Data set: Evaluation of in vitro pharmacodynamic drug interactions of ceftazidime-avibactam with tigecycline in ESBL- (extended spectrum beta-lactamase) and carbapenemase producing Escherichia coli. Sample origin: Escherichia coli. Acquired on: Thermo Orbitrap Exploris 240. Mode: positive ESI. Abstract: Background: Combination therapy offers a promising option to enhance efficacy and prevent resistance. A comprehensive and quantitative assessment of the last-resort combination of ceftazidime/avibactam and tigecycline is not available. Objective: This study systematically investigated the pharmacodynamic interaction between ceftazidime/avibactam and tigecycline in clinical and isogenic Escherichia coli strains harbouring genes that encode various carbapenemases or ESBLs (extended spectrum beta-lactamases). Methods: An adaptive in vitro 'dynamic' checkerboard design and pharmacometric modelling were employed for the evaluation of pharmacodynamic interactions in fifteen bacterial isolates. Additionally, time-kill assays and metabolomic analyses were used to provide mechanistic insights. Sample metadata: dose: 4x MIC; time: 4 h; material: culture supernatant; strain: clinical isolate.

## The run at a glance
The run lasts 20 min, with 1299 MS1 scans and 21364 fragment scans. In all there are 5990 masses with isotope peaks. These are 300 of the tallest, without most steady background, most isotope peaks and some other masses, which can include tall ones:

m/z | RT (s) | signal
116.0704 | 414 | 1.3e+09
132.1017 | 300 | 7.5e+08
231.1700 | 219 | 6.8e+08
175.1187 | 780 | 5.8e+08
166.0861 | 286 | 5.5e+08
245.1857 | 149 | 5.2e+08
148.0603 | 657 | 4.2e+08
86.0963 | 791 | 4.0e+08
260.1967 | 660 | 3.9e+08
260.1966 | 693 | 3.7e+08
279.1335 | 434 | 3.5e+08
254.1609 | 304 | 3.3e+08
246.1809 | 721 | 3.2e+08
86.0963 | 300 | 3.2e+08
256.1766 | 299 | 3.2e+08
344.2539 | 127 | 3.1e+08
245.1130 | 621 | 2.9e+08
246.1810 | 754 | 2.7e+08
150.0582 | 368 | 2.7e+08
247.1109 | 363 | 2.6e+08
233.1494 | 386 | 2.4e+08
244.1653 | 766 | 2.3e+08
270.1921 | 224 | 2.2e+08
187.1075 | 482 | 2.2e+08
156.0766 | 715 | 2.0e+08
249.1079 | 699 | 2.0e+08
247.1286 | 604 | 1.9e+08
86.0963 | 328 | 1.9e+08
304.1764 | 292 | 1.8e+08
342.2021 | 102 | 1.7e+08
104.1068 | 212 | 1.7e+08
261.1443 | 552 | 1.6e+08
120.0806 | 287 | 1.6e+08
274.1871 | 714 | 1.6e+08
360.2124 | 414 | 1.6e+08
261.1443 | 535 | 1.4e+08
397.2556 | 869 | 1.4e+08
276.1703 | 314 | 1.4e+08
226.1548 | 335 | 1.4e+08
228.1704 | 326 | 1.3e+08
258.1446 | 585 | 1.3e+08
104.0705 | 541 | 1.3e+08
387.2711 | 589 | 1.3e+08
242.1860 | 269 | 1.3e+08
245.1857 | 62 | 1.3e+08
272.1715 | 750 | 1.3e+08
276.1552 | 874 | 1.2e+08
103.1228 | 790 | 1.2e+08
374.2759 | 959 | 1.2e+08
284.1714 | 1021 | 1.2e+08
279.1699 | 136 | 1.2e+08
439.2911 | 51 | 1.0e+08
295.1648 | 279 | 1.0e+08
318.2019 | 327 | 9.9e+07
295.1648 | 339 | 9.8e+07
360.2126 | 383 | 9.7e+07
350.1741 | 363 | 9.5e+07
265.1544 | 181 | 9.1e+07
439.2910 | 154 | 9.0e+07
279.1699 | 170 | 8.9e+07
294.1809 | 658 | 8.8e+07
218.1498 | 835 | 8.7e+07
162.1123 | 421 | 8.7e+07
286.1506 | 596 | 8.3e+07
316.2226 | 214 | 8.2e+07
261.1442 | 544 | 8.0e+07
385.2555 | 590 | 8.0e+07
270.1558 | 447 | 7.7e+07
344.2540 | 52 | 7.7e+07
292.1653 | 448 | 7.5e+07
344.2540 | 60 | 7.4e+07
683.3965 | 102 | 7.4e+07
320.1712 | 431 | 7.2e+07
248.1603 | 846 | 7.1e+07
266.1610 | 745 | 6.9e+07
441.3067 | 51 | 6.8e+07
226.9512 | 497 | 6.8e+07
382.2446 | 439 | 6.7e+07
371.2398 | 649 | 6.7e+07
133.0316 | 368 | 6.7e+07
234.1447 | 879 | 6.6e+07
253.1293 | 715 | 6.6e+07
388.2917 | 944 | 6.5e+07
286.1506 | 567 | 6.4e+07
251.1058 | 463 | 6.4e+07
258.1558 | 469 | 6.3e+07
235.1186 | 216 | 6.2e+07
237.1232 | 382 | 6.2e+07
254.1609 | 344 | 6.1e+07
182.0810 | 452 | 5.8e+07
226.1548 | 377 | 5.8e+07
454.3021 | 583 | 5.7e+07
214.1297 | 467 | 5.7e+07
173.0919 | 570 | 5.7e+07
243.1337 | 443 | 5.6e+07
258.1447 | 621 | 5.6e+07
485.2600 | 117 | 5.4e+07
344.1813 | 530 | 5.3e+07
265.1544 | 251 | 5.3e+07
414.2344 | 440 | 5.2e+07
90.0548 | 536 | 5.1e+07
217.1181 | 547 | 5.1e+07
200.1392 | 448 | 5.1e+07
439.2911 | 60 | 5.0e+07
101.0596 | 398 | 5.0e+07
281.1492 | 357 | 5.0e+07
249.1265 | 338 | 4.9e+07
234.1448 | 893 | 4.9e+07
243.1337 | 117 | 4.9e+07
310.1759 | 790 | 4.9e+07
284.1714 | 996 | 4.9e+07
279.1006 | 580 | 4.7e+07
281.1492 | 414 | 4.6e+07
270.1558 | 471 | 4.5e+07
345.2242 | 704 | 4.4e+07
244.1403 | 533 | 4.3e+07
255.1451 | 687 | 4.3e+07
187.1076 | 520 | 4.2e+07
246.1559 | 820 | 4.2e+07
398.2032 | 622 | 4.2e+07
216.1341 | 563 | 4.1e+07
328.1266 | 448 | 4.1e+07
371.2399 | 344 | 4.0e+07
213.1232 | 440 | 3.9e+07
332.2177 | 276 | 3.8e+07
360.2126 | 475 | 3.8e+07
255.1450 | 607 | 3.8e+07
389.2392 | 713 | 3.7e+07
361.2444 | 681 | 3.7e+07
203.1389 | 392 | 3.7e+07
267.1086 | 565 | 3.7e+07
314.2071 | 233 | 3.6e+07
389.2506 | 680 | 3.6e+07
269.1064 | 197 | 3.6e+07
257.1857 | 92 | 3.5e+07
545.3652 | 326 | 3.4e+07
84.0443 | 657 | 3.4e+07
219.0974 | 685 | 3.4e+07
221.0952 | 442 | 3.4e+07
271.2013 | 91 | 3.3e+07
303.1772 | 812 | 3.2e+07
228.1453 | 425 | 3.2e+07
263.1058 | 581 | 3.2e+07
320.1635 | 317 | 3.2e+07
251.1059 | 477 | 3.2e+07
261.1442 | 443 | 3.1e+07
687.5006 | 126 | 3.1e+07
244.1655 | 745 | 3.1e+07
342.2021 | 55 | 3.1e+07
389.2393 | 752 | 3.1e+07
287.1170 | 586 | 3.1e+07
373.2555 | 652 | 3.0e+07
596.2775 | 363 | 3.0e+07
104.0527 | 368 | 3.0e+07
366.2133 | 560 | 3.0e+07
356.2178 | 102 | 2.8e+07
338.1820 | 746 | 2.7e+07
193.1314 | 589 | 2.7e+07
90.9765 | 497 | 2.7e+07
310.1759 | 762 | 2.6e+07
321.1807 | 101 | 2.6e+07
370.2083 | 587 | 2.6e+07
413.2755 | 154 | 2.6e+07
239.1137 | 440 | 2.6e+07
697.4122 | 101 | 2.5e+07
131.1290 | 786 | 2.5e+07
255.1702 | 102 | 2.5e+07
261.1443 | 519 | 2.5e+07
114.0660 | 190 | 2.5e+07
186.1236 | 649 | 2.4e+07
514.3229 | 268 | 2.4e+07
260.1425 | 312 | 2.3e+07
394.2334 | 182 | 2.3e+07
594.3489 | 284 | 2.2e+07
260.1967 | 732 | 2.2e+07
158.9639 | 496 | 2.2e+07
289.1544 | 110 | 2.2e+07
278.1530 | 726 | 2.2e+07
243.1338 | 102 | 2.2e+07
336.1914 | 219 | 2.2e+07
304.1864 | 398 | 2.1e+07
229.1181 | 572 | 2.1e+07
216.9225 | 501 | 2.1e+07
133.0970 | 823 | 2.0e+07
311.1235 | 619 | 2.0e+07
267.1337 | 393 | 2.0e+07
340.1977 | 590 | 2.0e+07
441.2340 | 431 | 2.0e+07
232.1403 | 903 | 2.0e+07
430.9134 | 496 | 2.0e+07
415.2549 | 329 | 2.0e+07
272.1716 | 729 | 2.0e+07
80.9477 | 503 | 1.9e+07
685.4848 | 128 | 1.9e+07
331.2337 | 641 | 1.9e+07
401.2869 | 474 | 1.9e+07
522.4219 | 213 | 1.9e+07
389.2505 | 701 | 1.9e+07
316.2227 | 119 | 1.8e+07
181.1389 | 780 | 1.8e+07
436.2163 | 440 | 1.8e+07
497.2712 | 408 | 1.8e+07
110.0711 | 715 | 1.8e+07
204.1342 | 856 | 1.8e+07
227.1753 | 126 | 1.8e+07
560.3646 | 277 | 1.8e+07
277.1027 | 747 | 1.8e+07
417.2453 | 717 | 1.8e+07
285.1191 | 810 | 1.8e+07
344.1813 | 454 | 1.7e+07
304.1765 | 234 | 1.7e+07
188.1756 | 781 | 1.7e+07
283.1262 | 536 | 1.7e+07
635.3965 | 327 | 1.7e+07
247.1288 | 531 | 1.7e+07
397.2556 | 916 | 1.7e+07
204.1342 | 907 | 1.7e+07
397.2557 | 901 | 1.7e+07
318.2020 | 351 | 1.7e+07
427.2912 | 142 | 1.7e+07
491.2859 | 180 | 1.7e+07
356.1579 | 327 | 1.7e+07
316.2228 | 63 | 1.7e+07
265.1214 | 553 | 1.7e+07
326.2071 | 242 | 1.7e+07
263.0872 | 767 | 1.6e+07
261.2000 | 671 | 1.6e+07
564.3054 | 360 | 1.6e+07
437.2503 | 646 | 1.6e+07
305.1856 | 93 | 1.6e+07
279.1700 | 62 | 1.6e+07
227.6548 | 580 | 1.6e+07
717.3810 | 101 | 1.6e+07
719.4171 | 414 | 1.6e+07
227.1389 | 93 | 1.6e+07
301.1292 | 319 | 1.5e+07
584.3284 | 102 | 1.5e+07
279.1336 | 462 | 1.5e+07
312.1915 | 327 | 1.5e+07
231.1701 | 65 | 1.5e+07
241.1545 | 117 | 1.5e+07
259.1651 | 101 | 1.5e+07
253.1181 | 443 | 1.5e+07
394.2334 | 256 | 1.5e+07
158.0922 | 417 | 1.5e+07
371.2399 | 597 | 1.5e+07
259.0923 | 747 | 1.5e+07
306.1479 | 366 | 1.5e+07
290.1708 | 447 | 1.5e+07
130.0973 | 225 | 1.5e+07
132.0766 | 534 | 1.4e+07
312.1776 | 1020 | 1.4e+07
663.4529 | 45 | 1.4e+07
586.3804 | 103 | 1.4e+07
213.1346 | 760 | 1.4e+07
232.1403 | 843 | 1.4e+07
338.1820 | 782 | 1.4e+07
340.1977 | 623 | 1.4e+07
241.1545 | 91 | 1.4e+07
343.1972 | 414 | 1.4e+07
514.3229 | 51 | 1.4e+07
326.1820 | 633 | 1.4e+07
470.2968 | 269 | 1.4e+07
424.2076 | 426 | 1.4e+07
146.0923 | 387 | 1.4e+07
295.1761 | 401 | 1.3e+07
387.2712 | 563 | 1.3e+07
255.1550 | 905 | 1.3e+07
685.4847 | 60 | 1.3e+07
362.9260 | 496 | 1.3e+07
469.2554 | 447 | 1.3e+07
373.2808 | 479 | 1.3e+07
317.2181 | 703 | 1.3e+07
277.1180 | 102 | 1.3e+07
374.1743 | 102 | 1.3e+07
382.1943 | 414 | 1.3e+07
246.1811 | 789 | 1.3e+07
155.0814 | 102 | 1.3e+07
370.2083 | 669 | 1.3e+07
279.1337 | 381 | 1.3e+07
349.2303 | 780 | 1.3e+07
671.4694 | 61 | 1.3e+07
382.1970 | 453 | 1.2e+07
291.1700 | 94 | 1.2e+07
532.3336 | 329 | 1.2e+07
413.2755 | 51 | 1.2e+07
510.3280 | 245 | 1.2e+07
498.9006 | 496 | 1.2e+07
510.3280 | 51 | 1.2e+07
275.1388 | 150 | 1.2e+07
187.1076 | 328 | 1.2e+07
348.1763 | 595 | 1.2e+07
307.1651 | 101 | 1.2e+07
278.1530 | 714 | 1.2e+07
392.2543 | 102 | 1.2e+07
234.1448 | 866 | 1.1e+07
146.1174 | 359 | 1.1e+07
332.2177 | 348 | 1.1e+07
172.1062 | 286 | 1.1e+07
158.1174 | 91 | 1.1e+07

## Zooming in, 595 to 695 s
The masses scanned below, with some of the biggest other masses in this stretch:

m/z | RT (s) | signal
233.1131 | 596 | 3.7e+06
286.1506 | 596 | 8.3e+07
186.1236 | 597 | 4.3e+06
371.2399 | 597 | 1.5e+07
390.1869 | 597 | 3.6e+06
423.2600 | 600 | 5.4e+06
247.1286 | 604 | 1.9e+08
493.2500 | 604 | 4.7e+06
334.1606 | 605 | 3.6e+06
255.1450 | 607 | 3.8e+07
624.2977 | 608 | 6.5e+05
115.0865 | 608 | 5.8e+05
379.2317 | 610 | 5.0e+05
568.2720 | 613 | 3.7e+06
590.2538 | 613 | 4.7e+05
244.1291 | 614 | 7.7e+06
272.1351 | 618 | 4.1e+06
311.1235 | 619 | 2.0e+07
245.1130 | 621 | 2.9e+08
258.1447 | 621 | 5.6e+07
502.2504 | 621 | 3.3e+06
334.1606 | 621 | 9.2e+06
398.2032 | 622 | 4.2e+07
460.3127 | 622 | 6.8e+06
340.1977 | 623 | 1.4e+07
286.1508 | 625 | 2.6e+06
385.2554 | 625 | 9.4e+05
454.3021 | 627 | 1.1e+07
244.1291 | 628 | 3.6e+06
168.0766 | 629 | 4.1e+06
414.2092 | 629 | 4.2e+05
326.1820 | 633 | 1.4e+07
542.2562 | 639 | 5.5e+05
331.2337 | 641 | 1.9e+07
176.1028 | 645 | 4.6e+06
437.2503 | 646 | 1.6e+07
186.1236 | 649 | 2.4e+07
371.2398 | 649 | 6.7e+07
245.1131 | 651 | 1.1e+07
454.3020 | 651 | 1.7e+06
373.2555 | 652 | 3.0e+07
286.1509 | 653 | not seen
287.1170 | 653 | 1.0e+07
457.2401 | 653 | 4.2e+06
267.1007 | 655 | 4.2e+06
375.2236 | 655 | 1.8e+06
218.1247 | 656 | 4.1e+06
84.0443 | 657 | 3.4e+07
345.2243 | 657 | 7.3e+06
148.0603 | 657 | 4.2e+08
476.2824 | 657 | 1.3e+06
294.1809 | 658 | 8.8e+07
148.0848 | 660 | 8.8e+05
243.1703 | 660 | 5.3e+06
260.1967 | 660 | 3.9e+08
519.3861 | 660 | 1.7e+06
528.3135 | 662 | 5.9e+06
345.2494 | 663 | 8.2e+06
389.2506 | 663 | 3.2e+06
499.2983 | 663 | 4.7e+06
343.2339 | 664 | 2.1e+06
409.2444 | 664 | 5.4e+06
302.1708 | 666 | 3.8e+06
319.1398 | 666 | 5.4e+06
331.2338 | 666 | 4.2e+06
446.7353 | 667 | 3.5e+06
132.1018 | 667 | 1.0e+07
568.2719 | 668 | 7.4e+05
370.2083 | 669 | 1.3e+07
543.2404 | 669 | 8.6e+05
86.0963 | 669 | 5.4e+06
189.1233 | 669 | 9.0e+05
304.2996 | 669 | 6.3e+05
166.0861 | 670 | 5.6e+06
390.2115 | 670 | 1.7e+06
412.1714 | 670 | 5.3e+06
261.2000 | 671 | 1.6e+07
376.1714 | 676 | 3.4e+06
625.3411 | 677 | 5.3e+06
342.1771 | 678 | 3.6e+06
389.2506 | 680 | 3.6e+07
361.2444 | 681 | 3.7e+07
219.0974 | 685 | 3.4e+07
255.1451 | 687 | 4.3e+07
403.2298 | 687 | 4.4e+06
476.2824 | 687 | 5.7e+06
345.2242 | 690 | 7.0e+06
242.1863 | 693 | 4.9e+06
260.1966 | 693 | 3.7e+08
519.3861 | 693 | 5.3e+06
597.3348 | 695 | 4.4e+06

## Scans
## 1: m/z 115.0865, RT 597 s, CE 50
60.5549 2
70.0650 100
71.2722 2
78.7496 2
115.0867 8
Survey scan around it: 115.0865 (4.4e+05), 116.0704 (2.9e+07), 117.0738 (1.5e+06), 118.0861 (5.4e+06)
Composition C5H11N2O+; not identified further. This scan alone may not settle the call.
Possible structures (probability): 3-aminopiperidin-2-one, NC1CCCNC1=O as [M+H]+, p=0.26; Ornithine, NCCCC(N)C(=O)O as [M+H-H2O]+, p=0.14; prolinamide, NC(=O)C1CCCN1 as [M+H]+, p=0.04; other, p=0.56
Annotated peaks: m/z 70.0650 C4H8N+ (CH3NO lost); m/z 115.0867 C5H11N2O+ precursor

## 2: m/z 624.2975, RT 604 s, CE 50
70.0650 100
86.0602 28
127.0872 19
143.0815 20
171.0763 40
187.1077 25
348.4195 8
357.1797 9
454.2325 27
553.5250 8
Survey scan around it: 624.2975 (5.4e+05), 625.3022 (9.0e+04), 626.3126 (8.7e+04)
C27H42N7O10+; most likely C27H41N7O10 as [M+H]+. No structure assigned.
Annotated peaks: m/z 70.0650 C4H8N+; m/z 86.0602 C4H8NO+; m/z 127.0872 C6H11N2O+; m/z 143.0815 C6H11N2O2+; m/z 171.0763 C7H11N2O3+; m/z 187.1077 C8H15N2O3+; m/z 454.2325 C25H32N3O5+ (C2H10N4O5 lost)

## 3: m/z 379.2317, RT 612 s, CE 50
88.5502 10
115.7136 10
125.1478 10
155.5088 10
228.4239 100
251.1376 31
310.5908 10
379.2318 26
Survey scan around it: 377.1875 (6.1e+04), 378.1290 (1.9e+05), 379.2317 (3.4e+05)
Ion formula probably C17H32N4NaO4+. Another ion of the same compound would help confirm this. Some main peaks are unassigned, so the spectrum may be mixed.

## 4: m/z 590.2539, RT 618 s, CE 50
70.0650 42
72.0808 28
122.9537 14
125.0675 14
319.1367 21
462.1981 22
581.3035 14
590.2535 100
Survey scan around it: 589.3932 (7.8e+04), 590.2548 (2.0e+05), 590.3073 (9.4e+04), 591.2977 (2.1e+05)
C24H37N7NaO9+; most likely C24H37N7O9 as [M+Na]+. No structure assigned. This scan alone may not settle the call.
Annotated peaks: m/z 70.0650 C4H8N+; m/z 72.0808 C4H10N+; m/z 462.1981 C21H28N5O7+ (C3H9N2NaO2 lost); m/z 590.2535 C24H37N7NaO9+ precursor

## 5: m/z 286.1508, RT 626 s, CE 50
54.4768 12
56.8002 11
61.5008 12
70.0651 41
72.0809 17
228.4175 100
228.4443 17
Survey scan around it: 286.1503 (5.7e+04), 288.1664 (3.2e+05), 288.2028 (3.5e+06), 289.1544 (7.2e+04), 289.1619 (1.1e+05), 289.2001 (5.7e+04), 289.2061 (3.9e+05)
Composition C11H20N5O4+; not identified further. This scan alone may not settle the call. Some main peaks are unassigned, so the spectrum may be mixed.

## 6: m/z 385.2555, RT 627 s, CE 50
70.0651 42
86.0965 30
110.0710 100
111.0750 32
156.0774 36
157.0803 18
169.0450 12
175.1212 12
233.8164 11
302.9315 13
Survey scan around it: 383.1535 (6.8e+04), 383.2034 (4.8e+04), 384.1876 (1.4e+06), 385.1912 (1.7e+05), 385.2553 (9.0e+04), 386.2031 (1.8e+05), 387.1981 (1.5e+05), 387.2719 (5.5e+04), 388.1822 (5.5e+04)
C17H33N6O4+; most likely C17H32N6O4 as [M+H]+. No structure assigned. The spectrum may be mixed.
Annotated peaks: m/z 70.0651 C4H8N+; m/z 86.0965 C5H12N+; m/z 110.0710 C5H8N3+; m/z 156.0774 C6H10N3O2+

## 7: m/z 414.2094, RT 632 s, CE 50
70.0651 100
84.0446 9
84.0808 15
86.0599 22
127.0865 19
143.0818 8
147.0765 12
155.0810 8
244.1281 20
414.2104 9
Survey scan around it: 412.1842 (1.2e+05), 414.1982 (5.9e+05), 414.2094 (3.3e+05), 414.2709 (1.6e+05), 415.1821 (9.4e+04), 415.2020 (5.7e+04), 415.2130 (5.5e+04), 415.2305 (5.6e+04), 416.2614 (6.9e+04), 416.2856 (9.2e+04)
Low-mass fragments fit 155.0810 C7H11N2O2+, 147.0765 C5H11N2O3+, 143.0818 C6H11N2O2+, 127.0865 C6H11N2O+, 86.0599 C4H8NO+, 84.0808 C5H10N+, 84.0446 C4H6NO+, 70.0651 C4H8N+. Possible markers: 84.0808 (lysine or pipecolate immonium), 70.0651 (proline immonium). Formula candidates: C16H28N7O6+ 0.21. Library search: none. The spectrum may be mixed.

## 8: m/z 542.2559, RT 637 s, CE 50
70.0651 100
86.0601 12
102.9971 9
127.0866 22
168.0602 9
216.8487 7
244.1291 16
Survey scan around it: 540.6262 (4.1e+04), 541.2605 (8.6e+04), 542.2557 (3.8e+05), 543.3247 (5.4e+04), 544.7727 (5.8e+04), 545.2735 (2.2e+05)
Ion formula probably C22H36N7O9+.
Annotated peaks: m/z 70.0651 C4H8N+; m/z 86.0601 C4H8NO+; m/z 127.0866 C6H11N2O+; m/z 244.1291 C10H18N3O4+

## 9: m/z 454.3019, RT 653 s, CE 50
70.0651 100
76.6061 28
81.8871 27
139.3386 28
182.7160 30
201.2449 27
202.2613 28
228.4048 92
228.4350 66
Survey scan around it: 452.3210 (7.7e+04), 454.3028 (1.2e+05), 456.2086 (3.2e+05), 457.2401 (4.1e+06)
Composition C22H40N5O5+; not identified further. This scan alone may not settle the call. Some main peaks are unassigned, so the spectrum may be mixed.

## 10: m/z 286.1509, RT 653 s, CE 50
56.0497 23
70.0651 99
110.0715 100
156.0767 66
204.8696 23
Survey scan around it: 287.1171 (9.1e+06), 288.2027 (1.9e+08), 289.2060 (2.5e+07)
Composition C11H20N5O4+; not identified further.
Annotated peaks: m/z 56.0497 C3H6N+; m/z 70.0651 C4H8N+; m/z 110.0715 C5H8N3+ (C6H12N2O4 lost); m/z 156.0767 C6H10N3O2+ (C5H10N2O2 lost)

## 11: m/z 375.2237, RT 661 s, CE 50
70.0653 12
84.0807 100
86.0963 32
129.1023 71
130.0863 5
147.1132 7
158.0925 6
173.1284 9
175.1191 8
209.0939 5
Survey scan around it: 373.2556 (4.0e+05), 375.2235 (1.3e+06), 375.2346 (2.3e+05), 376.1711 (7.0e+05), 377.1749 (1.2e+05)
C16H31N4O6+; most likely C16H30N4O6 as [M+H]+. No structure assigned.
Possible structures for C16H30N4O6 [M+H]+ (probability): isoleucylaspartyllysine, CCC(C)C(N)C(=O)NC(CC(=O)O)C(=O)NC(CCCCN)C(=O)O, p=0.24; leucylaspartyllysine, CC(C)CC(N)C(=O)NC(CC(=O)O)C(=O)NC(CCCCN)C(=O)O, p=0.07; other, p=0.69
Annotated peaks: m/z 70.0653 C4H8N+; m/z 84.0807 C5H10N+; m/z 86.0963 C5H12N+; m/z 129.1023 C6H13N2O+; m/z 130.0863 C6H12NO2+; m/z 147.1132 C6H15N2O2+; m/z 158.0925 C6H12N3O2+; m/z 173.1284 C8H17N2O2+; m/z 175.1191 C6H15N4O2+

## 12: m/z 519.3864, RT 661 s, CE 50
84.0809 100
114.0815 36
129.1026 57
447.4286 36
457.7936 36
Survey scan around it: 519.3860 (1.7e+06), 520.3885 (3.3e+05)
Likely H-Lys-Leu-OH, CC(C)CC(NC(=O)C(N)CCCCN)C(=O)O or a close isomer (C12H25N3O3, [2M+H]+). Another ion of the same compound would help confirm this.
Annotated peaks: m/z 84.0809 C5H10N+; m/z 129.1026 C6H13N2O+

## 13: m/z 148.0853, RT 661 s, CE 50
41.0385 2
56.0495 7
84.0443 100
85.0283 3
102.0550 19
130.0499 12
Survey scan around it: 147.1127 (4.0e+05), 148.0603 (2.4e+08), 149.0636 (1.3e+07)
Low-mass fragments fit 102.0550 C4H8NO2+, 56.0495 C3H6N+. No confident formula. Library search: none. The spectrum may be mixed.

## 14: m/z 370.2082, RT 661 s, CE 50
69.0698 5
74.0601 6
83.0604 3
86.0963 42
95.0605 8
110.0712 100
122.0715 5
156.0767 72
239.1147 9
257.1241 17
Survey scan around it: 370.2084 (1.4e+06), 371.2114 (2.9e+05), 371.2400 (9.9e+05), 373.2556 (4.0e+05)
Tentatively CCC(C)C(N)C(=O)NC(C(=O)NC(Cc1cnc[nH]1)C(=O)O)C(C)O or a related isomer (C16H27N5O5, [M+H]+).
Possible structures for C16H27N5O5 [M+H]+ (probability): CCC(C)C(N)C(=O)NC(C(=O)NC(Cc1cnc[nH]1)C(=O)O)C(C)O, p=0.39; CC(C)CC(N)C(=O)NC(C(=O)NC(Cc1cnc[nH]1)C(=O)O)C(C)O, p=0.03; other, p=0.58
Annotated peaks: m/z 69.0698 C5H9+; m/z 74.0601 C3H8NO+; m/z 86.0963 C5H12N+; m/z 95.0605 C5H7N2+; m/z 110.0712 C5H8N3+; m/z 122.0715 C6H8N3+; m/z 156.0767 C6H10N3O2+; m/z 257.1241 C10H17N4O4+ (C6H11NO lost)

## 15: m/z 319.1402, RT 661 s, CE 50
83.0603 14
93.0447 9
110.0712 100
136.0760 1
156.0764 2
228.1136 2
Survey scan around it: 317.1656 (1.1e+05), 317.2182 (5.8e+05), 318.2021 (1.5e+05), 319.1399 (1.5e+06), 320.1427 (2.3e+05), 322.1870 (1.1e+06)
Tentatively histidyltyrosine, NC(Cc1cnc[nH]1)C(=O)NC(Cc1ccc(O)cc1)C(=O)O or a related isomer (C15H18N4O4, [M+H]+).
Possible structures for C15H18N4O4 [M+H]+ (probability): histidyltyrosine, NC(Cc1cnc[nH]1)C(=O)NC(Cc1ccc(O)cc1)C(=O)O, p=0.34; other, p=0.66
Annotated peaks: m/z 83.0603 C4H7N2+; m/z 93.0447 C5H5N2+; m/z 110.0712 C5H8N3+

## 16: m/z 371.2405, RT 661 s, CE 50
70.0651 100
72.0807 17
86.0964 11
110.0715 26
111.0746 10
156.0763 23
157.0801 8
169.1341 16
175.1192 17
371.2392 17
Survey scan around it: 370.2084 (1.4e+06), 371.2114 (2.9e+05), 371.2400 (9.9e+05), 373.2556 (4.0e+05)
Tentatively prolylvalylarginine, CC(C)C(NC(=O)C1CCCN1)C(=O)NC(CCCN=C(N)N)C(=O)O or a related isomer (C16H30N6O4, [M+H]+). Likely class: Polypeptides.
Annotated peaks: m/z 70.0651 C4H8N+; m/z 72.0807 C4H10N+; m/z 86.0964 C5H12N+; m/z 110.0715 C5H8N3+; m/z 156.0763 C6H10N3O2+; m/z 169.1341 C9H17N2O+; m/z 175.1192 C6H15N4O2+ (C10H16N2O2 lost); m/z 371.2392 C16H31N6O4+ precursor

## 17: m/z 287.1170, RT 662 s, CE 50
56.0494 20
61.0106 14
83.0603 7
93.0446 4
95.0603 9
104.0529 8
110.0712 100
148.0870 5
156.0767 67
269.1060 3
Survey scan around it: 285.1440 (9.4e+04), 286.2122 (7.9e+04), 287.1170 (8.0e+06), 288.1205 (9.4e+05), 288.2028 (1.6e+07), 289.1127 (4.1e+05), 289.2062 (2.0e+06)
Likely methionylhistidine, CSCCC(N)C(=O)NC(Cc1cnc[nH]1)C(=O)O or a close isomer (C11H18N4O3S, [M+H]+). Likely class: Carboxylic acids and derivatives.
Annotated peaks: m/z 56.0494 C3H6N+; m/z 61.0106 C2H5S+; m/z 83.0603 C4H7N2+; m/z 93.0446 C5H5N2+ (C6H14N2O3S lost); m/z 95.0603 C5H7N2+ (C6H12N2O3S lost); m/z 104.0529 C4H10NS+ (C7H9N3O3 lost); m/z 110.0712 C5H8N3+ (C6H11NO3S lost); m/z 148.0870 C8H10N3+ (C3H9NO3S lost); m/z 156.0767 C6H10N3O2+ (C5H9NOS lost)

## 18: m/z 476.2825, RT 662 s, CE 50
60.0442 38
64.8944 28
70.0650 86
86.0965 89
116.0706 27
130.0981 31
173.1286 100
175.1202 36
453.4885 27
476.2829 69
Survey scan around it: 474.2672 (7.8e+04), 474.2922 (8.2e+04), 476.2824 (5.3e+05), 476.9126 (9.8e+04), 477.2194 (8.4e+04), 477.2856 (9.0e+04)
C19H38N7O7+; most likely C19H37N7O7 as [M+H]+. No structure assigned. This scan alone may not settle the call.
Possible structures for C19H37N7O7 [M+H]+ (probability): CCC(C)C(NC(=O)C(N)CO)C(=O)NC(C(=O)NC(CCCNC(=N)N)C(=O)O)C(C)O (in silico), p=0.17; other, p=0.83
Annotated peaks: m/z 60.0442 C2H6NO+; m/z 70.0650 C4H8N+; m/z 86.0965 C5H12N+; m/z 116.0706 C5H10NO2+; m/z 130.0981 C5H12N3O+; m/z 173.1286 C8H17N2O2+; m/z 476.2829 C19H38N7O7+ precursor

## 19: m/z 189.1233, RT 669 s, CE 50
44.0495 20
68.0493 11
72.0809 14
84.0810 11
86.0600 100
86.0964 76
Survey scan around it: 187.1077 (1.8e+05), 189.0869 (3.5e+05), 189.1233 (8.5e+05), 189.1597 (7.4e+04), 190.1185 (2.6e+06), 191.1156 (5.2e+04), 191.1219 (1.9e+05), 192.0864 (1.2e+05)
Composition C8H17N2O3+; not identified further. May be an in-source fragment.
Annotated peaks: m/z 44.0495 C2H6N+ (C6H11NO3 lost); m/z 68.0493 C4H6N+ (C4H11NO3 lost); m/z 72.0809 C4H10N+ (C4H7NO3 lost); m/z 84.0810 C5H10N+ (C3H7NO3 lost); m/z 86.0600 C4H8NO+ (C4H9NO2 lost); m/z 86.0964 C5H12N+ (C3H5NO3 lost)

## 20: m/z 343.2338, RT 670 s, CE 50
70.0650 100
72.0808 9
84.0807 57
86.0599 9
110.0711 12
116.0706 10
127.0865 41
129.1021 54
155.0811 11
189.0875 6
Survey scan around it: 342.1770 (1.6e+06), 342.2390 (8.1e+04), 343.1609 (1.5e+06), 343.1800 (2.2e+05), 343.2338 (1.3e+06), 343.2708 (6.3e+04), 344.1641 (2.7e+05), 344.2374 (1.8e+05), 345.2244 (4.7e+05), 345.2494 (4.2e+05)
C16H31N4O4+; most likely C16H30N4O4 as [M+H]+. No structure assigned. Likely class: Carboxylic acids and derivatives.
Possible structures for C16H30N4O4 [M+H]+ (probability): Lys-Val-Pro, CC(C)C(NC(=O)C(N)CCCCN)C(=O)N1CCCC1C(=O)O, p=0.38; Val-Lys-Pro, CC(C)C(N)C(=O)NC(CCCCN)C(=O)N1CCCC1C(=O)O, p=0.03; other, p=0.59
Annotated peaks: m/z 70.0650 C4H8N+; m/z 72.0808 C4H10N+; m/z 84.0807 C5H10N+; m/z 86.0599 C4H8NO+; m/z 110.0711 C5H8N3+; m/z 116.0706 C5H10NO2+; m/z 127.0865 C6H11N2O+; m/z 129.1021 C6H13N2O+; m/z 155.0811 C7H11N2O2+ (C9H20N2O2 lost); m/z 189.0875 C7H13N2O4+ (C9H18N2 lost)

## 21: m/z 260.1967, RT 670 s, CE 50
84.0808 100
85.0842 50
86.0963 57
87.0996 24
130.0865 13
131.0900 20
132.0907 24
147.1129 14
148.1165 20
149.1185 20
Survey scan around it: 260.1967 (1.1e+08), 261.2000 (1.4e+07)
Appears at about the same time as scan 12, and the two masses fit one molecule, C12H25N3O3, as [2M+H]+ there and [M+H]+ here. The ion is then C12H26N3O3+.
Annotated peaks: m/z 84.0808 C5H10N+ (C7H16N2O3 lost); m/z 86.0963 C5H12N+ (C7H14N2O3 lost); m/z 130.0865 C6H12NO2+ (C6H14N2O lost); m/z 147.1129 C6H15N2O2+ (C6H11NO lost)

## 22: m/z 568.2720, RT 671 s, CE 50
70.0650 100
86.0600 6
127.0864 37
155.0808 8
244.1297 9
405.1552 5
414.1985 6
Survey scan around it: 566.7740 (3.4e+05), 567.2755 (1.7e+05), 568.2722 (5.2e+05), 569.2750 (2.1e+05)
C24H38N7O9+; most likely C24H37N7O9 as [M+H]+. No structure assigned. Likely class: Polypeptides.
Possible structures for C24H37N7O9 [M+H]+ (probability): CC(NC(=O)C1CCCN1C(=O)CNC(=O)C1CC(O)CN1C(=O)C1CCCN1C(=O)CN)C(=O)NCC(=O)O (in silico), p=0.18; other, p=0.82
Annotated peaks: m/z 70.0650 C4H8N+; m/z 86.0600 C4H8NO+; m/z 127.0864 C6H11N2O+; m/z 155.0808 C7H11N2O2+; m/z 414.1985 C17H28N5O7+ (C7H10N2O2 lost)

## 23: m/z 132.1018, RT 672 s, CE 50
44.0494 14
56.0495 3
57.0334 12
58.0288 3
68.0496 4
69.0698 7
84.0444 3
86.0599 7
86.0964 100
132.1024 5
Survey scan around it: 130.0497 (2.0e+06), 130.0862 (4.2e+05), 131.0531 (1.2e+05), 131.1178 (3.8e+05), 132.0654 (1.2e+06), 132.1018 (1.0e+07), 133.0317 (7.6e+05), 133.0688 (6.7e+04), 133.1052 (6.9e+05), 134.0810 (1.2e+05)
Level 3: C6H13NO2 | [M+H]+ | Leucine or isomer | CC(C)CC(N)C(=O)O The isomer Norleucine (CCCCC(N)C(=O)O) fits about as well.
Annotated peaks: m/z 44.0494 C2H6N+ (C4H8O2 lost); m/z 69.0698 C5H9+ (CH5NO2 lost); m/z 86.0964 C5H12N+ (CH2O2 lost); m/z 132.1024 C6H14NO2+ precursor

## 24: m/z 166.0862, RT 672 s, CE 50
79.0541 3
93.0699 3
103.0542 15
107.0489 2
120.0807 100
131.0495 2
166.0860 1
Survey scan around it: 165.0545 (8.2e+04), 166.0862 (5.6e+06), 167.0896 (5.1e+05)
Neutral formula C9H11NO2 ([M+H]+); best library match Phenylalanine, SMILES NC(Cc1ccccc1)C(=O)O.
Annotated peaks: m/z 79.0541 C6H7+ (C3H5NO2 lost); m/z 93.0699 C7H9+ (C2H3NO2 lost); m/z 103.0542 C8H7+ (CH5NO2 lost); m/z 107.0489 C7H7O+ (C2H5NO lost); m/z 120.0807 C8H10N+ (CH2O2 lost); m/z 131.0495 C9H7O+ (H2O + NH3 lost); m/z 166.0860 C9H12NO2+ precursor

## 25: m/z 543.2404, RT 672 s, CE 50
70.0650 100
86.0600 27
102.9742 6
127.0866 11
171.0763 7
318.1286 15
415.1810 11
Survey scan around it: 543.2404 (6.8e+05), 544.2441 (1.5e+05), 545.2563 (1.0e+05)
C22H35N6O10+; most likely C22H34N6O10 as [M+H]+. No structure assigned. Likely class: Polypeptides.
Annotated peaks: m/z 70.0650 C4H8N+; m/z 86.0600 C4H8NO+; m/z 127.0866 C6H11N2O+; m/z 171.0763 C7H11N2O3+; m/z 318.1286 C12H20N3O7+; m/z 415.1810 C17H27N4O8+ (C5H8N2O2 lost)

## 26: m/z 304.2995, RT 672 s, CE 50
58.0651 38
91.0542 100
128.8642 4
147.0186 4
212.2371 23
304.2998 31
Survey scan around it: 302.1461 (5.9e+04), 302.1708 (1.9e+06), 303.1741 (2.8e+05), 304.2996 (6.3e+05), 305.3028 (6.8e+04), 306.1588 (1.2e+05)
Benzododecinium, CCCCCCCCCCCC[N+](C)(C)Cc1ccccc1 or a close isomer (C21H38N, [M]+).
Annotated peaks: m/z 58.0651 C3H8N+; m/z 91.0542 C7H7+; m/z 212.2371 C14H30N+ (C7H8 lost); m/z 304.2998 C21H38N+ precursor

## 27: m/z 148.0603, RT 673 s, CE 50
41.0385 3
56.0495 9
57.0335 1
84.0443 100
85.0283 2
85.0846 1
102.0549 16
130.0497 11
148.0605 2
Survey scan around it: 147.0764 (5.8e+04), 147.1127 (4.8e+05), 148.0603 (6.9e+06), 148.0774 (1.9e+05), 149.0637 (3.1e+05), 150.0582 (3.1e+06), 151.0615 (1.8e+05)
[M+H]+ of glutamic acid (C5H9NO4); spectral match. NC(CCC(=O)O)C(=O)O.
Annotated peaks: m/z 56.0495 C3H6N+ (C2H4O4 lost); m/z 84.0443 C4H6NO+ (CH2O2 + H2O lost); m/z 85.0283 C4H5O2+ (CH5NO2 lost); m/z 102.0549 C4H8NO2+ (CH2O2 lost); m/z 130.0497 C5H8NO3+ (H2O lost); m/z 148.0605 C5H10NO4+ precursor

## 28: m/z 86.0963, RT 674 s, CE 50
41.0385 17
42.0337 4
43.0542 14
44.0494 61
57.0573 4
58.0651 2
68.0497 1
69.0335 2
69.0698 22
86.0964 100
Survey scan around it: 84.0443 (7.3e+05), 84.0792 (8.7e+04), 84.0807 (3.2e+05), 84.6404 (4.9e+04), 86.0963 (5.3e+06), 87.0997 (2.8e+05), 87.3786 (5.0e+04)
Composition C5H12N+; not identified further.
Annotated peaks: m/z 41.0385 C3H5+ (C2H7N lost); m/z 42.0337 C2H4N+ (C3H8 lost); m/z 43.0542 C3H7+ (C2H5N lost); m/z 44.0494 C2H6N+ (C3H6 lost); m/z 69.0698 C5H9+ (NH3 lost); m/z 86.0964 C5H12N+ precursor

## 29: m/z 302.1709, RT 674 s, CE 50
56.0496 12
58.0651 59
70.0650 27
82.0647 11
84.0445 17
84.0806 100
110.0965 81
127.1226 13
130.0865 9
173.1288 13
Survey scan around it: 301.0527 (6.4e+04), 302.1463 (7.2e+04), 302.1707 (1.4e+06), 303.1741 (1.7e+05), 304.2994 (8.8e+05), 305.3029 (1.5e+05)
C13H24N3O5+; most likely C13H23N3O5 as [M+H]+. No structure assigned.
Annotated peaks: m/z 56.0496 C3H6N+; m/z 58.0651 C3H8N+; m/z 70.0650 C4H8N+; m/z 82.0647 C5H8N+; m/z 84.0445 C4H6NO+; m/z 84.0806 C5H10N+; m/z 110.0965 C7H12N+ (C6H12N2O5 lost); m/z 127.1226 C7H15N2+ (C6H9NO5 lost); m/z 130.0865 C6H12NO2+ (C7H12N2O3 lost); m/z 173.1288 C8H17N2O2+ (C5H7NO3 lost)

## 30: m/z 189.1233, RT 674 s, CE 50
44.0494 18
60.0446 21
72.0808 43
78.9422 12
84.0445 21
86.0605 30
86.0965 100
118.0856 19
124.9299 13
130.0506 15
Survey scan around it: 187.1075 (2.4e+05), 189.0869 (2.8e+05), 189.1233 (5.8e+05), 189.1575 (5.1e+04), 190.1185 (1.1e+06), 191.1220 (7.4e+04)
Composition C8H17N2O3+; not identified further. Likely class: Carboxylic acids and derivatives. May be an in-source fragment.
Annotated peaks: m/z 44.0494 C2H6N+ (C6H11NO3 lost); m/z 60.0446 C2H6NO+ (C6H11NO2 lost); m/z 72.0808 C4H10N+ (C4H7NO3 lost); m/z 84.0445 C4H6NO+ (C4H11NO2 lost); m/z 86.0605 C4H8NO+ (C4H9NO2 lost); m/z 86.0965 C5H12N+ (C3H5NO3 lost); m/z 118.0856 C5H12NO2+ (C3H5NO lost); m/z 130.0506 C5H8NO3+ (C3H9N lost)

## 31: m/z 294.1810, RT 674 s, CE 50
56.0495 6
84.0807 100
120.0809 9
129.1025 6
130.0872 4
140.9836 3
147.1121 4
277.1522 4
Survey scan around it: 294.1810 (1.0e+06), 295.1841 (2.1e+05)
C15H24N3O3+; most likely C15H23N3O3 as [M+H]+. No structure assigned.
Possible structures for C15H23N3O3 [M+H]+ (probability): Lysylphenylalanine, NCCCCC(N)C(=O)NC(Cc1ccccc1)C(=O)O, p=0.53; phenylalanyllysine, NCCCCC(NC(=O)C(N)Cc1ccccc1)C(=O)O, p=0.06; other, p=0.41
Annotated peaks: m/z 56.0495 C3H6N+; m/z 84.0807 C5H10N+; m/z 120.0809 C8H10N+ (C7H14N2O3 lost); m/z 129.1025 C6H13N2O+ (C9H11NO2 lost)

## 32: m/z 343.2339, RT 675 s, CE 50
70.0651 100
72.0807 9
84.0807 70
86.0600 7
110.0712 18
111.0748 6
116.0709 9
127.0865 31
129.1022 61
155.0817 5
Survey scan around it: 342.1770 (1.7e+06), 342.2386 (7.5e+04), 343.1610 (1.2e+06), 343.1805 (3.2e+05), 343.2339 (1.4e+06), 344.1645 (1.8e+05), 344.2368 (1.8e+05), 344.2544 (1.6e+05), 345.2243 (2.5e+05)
C16H31N4O4+; most likely C16H30N4O4 as [M+H]+. No structure assigned.
Possible structures for C16H30N4O4 [M+H]+ (probability): Lys-Val-Pro, CC(C)C(NC(=O)C(N)CCCCN)C(=O)N1CCCC1C(=O)O, p=0.38; Val-Lys-Pro, CC(C)C(N)C(=O)NC(CCCCN)C(=O)N1CCCC1C(=O)O, p=0.03; other, p=0.59
Annotated peaks: m/z 70.0651 C4H8N+; m/z 72.0807 C4H10N+; m/z 84.0807 C5H10N+; m/z 86.0600 C4H8NO+; m/z 110.0712 C5H8N3+; m/z 116.0709 C5H10NO2+; m/z 127.0865 C6H11N2O+; m/z 129.1022 C6H13N2O+; m/z 155.0817 C7H11N2O2+ (C9H20N2O2 lost)

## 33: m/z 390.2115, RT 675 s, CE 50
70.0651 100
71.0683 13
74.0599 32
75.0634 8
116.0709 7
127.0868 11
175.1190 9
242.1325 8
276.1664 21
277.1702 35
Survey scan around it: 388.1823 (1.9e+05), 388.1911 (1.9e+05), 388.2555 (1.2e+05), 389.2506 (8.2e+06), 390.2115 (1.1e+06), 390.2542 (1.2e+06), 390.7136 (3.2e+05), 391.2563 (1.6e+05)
Low-mass fragments fit 127.0868 C6H11N2O+, 116.0709 C5H10NO2+, 74.0599 C3H8NO+, 70.0651 C4H8N+. Possible markers: 70.0651 (proline immonium). No confident formula. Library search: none. The spectrum may be mixed.

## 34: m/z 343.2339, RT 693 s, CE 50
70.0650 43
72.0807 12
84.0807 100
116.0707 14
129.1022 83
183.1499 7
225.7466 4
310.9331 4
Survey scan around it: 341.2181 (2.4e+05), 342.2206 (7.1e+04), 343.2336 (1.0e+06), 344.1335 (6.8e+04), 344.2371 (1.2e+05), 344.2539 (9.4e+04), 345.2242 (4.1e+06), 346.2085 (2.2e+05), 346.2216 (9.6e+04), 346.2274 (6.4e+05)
Tentatively Lys-Val-Pro, CC(C)C(NC(=O)C(N)CCCCN)C(=O)N1CCCC1C(=O)O or a related isomer (C16H30N4O4, [M+H]+).
Possible structures for C16H30N4O4 [M+H]+ (probability): Lys-Val-Pro, CC(C)C(NC(=O)C(N)CCCCN)C(=O)N1CCCC1C(=O)O, p=0.38; Val-Lys-Pro, CC(C)C(N)C(=O)NC(CCCCN)C(=O)N1CCCC1C(=O)O, p=0.03; other, p=0.59
Annotated peaks: m/z 70.0650 C4H8N+; m/z 72.0807 C4H10N+; m/z 84.0807 C5H10N+; m/z 116.0707 C5H10NO2+; m/z 129.1022 C6H13N2O+; m/z 183.1499 C10H19N2O+ (C6H12N2O3 lost)

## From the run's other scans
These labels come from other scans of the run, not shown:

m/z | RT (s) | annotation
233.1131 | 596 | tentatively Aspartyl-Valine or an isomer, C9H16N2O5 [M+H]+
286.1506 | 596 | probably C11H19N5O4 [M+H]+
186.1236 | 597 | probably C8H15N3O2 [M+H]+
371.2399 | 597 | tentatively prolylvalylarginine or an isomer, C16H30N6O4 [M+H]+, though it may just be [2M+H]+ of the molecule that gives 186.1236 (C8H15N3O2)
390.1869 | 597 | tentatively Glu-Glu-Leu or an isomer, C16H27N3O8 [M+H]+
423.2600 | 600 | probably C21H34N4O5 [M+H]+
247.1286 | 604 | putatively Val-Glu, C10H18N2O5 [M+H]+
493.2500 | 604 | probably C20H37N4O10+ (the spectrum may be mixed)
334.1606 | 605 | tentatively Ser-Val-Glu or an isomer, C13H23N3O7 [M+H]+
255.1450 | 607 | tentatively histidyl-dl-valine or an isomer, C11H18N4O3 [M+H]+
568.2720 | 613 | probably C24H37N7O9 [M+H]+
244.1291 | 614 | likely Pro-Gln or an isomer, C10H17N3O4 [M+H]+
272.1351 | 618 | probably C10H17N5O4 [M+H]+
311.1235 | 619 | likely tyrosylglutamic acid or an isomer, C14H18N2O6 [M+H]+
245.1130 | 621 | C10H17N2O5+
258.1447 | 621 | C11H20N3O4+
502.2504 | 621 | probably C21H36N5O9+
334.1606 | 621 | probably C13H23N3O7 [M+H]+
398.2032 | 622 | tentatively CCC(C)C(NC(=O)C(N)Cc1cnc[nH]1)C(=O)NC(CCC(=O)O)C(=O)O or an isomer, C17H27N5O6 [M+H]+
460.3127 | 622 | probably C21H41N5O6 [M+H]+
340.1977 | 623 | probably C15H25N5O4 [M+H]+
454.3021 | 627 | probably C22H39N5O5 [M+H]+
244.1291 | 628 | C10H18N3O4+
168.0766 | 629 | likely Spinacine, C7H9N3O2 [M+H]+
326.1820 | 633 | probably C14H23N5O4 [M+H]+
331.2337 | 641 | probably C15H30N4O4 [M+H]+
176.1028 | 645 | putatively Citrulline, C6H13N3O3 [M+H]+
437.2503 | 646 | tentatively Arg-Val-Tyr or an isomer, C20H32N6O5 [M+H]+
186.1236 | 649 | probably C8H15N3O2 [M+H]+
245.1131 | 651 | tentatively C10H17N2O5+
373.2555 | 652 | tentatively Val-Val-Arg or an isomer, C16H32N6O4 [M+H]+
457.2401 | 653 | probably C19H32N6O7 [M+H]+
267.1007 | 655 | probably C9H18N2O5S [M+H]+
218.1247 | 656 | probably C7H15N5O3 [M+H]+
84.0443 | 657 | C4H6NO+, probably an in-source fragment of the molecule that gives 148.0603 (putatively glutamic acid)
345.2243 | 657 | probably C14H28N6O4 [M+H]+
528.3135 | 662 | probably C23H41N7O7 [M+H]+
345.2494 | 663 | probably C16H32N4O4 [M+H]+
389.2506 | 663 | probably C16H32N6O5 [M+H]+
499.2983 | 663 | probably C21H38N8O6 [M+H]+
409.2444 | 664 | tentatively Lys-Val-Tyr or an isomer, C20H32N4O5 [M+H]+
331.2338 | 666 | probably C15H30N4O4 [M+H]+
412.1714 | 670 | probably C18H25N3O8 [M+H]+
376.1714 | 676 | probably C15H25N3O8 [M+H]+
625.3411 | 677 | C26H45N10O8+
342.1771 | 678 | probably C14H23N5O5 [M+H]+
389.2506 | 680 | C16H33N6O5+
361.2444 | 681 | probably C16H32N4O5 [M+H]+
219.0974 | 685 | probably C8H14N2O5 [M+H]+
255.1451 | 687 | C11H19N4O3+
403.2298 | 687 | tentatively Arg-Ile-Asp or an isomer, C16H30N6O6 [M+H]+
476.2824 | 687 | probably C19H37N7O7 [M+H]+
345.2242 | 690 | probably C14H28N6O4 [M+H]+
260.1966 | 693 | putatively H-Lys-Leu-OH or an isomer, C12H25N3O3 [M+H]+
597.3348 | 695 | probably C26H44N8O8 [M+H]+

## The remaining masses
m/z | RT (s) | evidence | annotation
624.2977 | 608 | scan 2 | probably C27H41N7O10 [M+H]+
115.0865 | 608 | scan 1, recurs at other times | probably C5H11N2O+ (perhaps background, or a peak's tail)
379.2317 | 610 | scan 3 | tentatively C17H32N4NaO4+ (the spectrum may be mixed)
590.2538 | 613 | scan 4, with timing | probably [M+Na]+ of the molecule that gives 568.2720 (C24H37N7O9)
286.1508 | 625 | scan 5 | probably C11H20N5O4+ (the spectrum may be mixed)
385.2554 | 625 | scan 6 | probably C17H32N6O4 [M+H]+ (the spectrum may be mixed)
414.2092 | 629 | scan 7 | unknown
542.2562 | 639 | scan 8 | tentatively C22H36N7O9+
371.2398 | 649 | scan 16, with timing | tentatively prolylvalylarginine or an isomer, C16H30N6O4 [M+H]+, though it may just be [2M+H]+ of the molecule that gives 186.1236 (C8H15N3O2)
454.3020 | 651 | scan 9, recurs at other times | probably C22H40N5O5+ (the spectrum may be mixed) (perhaps background, or a peak's tail)
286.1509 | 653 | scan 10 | C11H20N5O4+ (not in the survey scan, so doubtful)
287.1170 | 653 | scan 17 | likely methionylhistidine or an isomer, C11H18N4O3S [M+H]+
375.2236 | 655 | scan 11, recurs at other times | probably C16H30N4O6 [M+H]+ (perhaps background, or a peak's tail)
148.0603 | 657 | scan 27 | putatively glutamic acid, C5H9NO4 [M+H]+
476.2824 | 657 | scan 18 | probably C19H37N7O7 [M+H]+
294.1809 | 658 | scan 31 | probably C15H23N3O3 [M+H]+
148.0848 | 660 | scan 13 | unknown
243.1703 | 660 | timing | probably [M+H-NH3]+ of the molecule that gives 519.3861 (likely H-Lys-Leu-OH or an isomer)
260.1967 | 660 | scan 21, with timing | probably [M+H]+ of the molecule that gives 519.3861 (likely H-Lys-Leu-OH or an isomer)
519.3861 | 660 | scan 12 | likely H-Lys-Leu-OH or an isomer, C12H25N3O3 [2M+H]+
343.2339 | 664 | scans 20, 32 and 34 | tentatively Lys-Val-Pro or an isomer, C16H30N4O4 [M+H]+
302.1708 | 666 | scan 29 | probably C13H23N3O5 [M+H]+
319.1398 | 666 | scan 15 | tentatively histidyltyrosine or an isomer, C15H18N4O4 [M+H]+
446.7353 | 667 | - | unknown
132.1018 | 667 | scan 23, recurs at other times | tentatively Leucine or an isomer, C6H13NO2 [M+H]+ (perhaps background, or a peak's tail)
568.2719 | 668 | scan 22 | probably C24H37N7O9 [M+H]+
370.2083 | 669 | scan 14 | tentatively CCC(C)C(N)C(=O)NC(C(=O)NC(Cc1cnc[nH]1)C(=O)O)C(C)O or an isomer, C16H27N5O5 [M+H]+
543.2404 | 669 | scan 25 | probably C22H34N6O10 [M+H]+
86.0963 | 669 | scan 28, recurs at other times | C5H12N+ (perhaps background, or a peak's tail)
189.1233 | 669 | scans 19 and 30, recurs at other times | C8H17N2O3+ (perhaps background, or a peak's tail)
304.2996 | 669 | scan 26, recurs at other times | Benzododecinium or an isomer, C21H38N [M]+, usually a lab contaminant (perhaps background, or a peak's tail)
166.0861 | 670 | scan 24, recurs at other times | putatively Phenylalanine, C9H11NO2 [M+H]+ (perhaps background, or a peak's tail)
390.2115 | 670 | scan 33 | unknown
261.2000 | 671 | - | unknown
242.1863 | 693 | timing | probably [M+H-H2O]+ of the molecule that gives 260.1966 (putatively H-Lys-Leu-OH or an isomer)
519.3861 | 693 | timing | probably [2M+H]+ of the molecule that gives 260.1966 (putatively H-Lys-Leu-OH or an isomer)

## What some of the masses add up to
- At 613 s, 2 masses probably come from one molecule, C24H37N7O9: 568.2720 [M+H]+ and 590.2538 [M+Na]+.
- At 657 s, 2 masses probably come from one molecule, putatively glutamic acid (C5H9NO4): 148.0603 [M+H]+ and 84.0443 fragment.
- At 660 s, 3 masses probably come from one molecule, likely H-Lys-Leu-OH or an isomer (C12H25N3O3): 519.3861 [2M+H]+, 260.1967 [M+H]+ and 243.1703 [M+H-NH3]+.
- At 693 s, 3 masses probably come from one molecule, putatively H-Lys-Leu-OH or an isomer (C12H25N3O3): 260.1966 [M+H]+, 242.1863 [M+H-H2O]+ and 519.3861 [2M+H]+.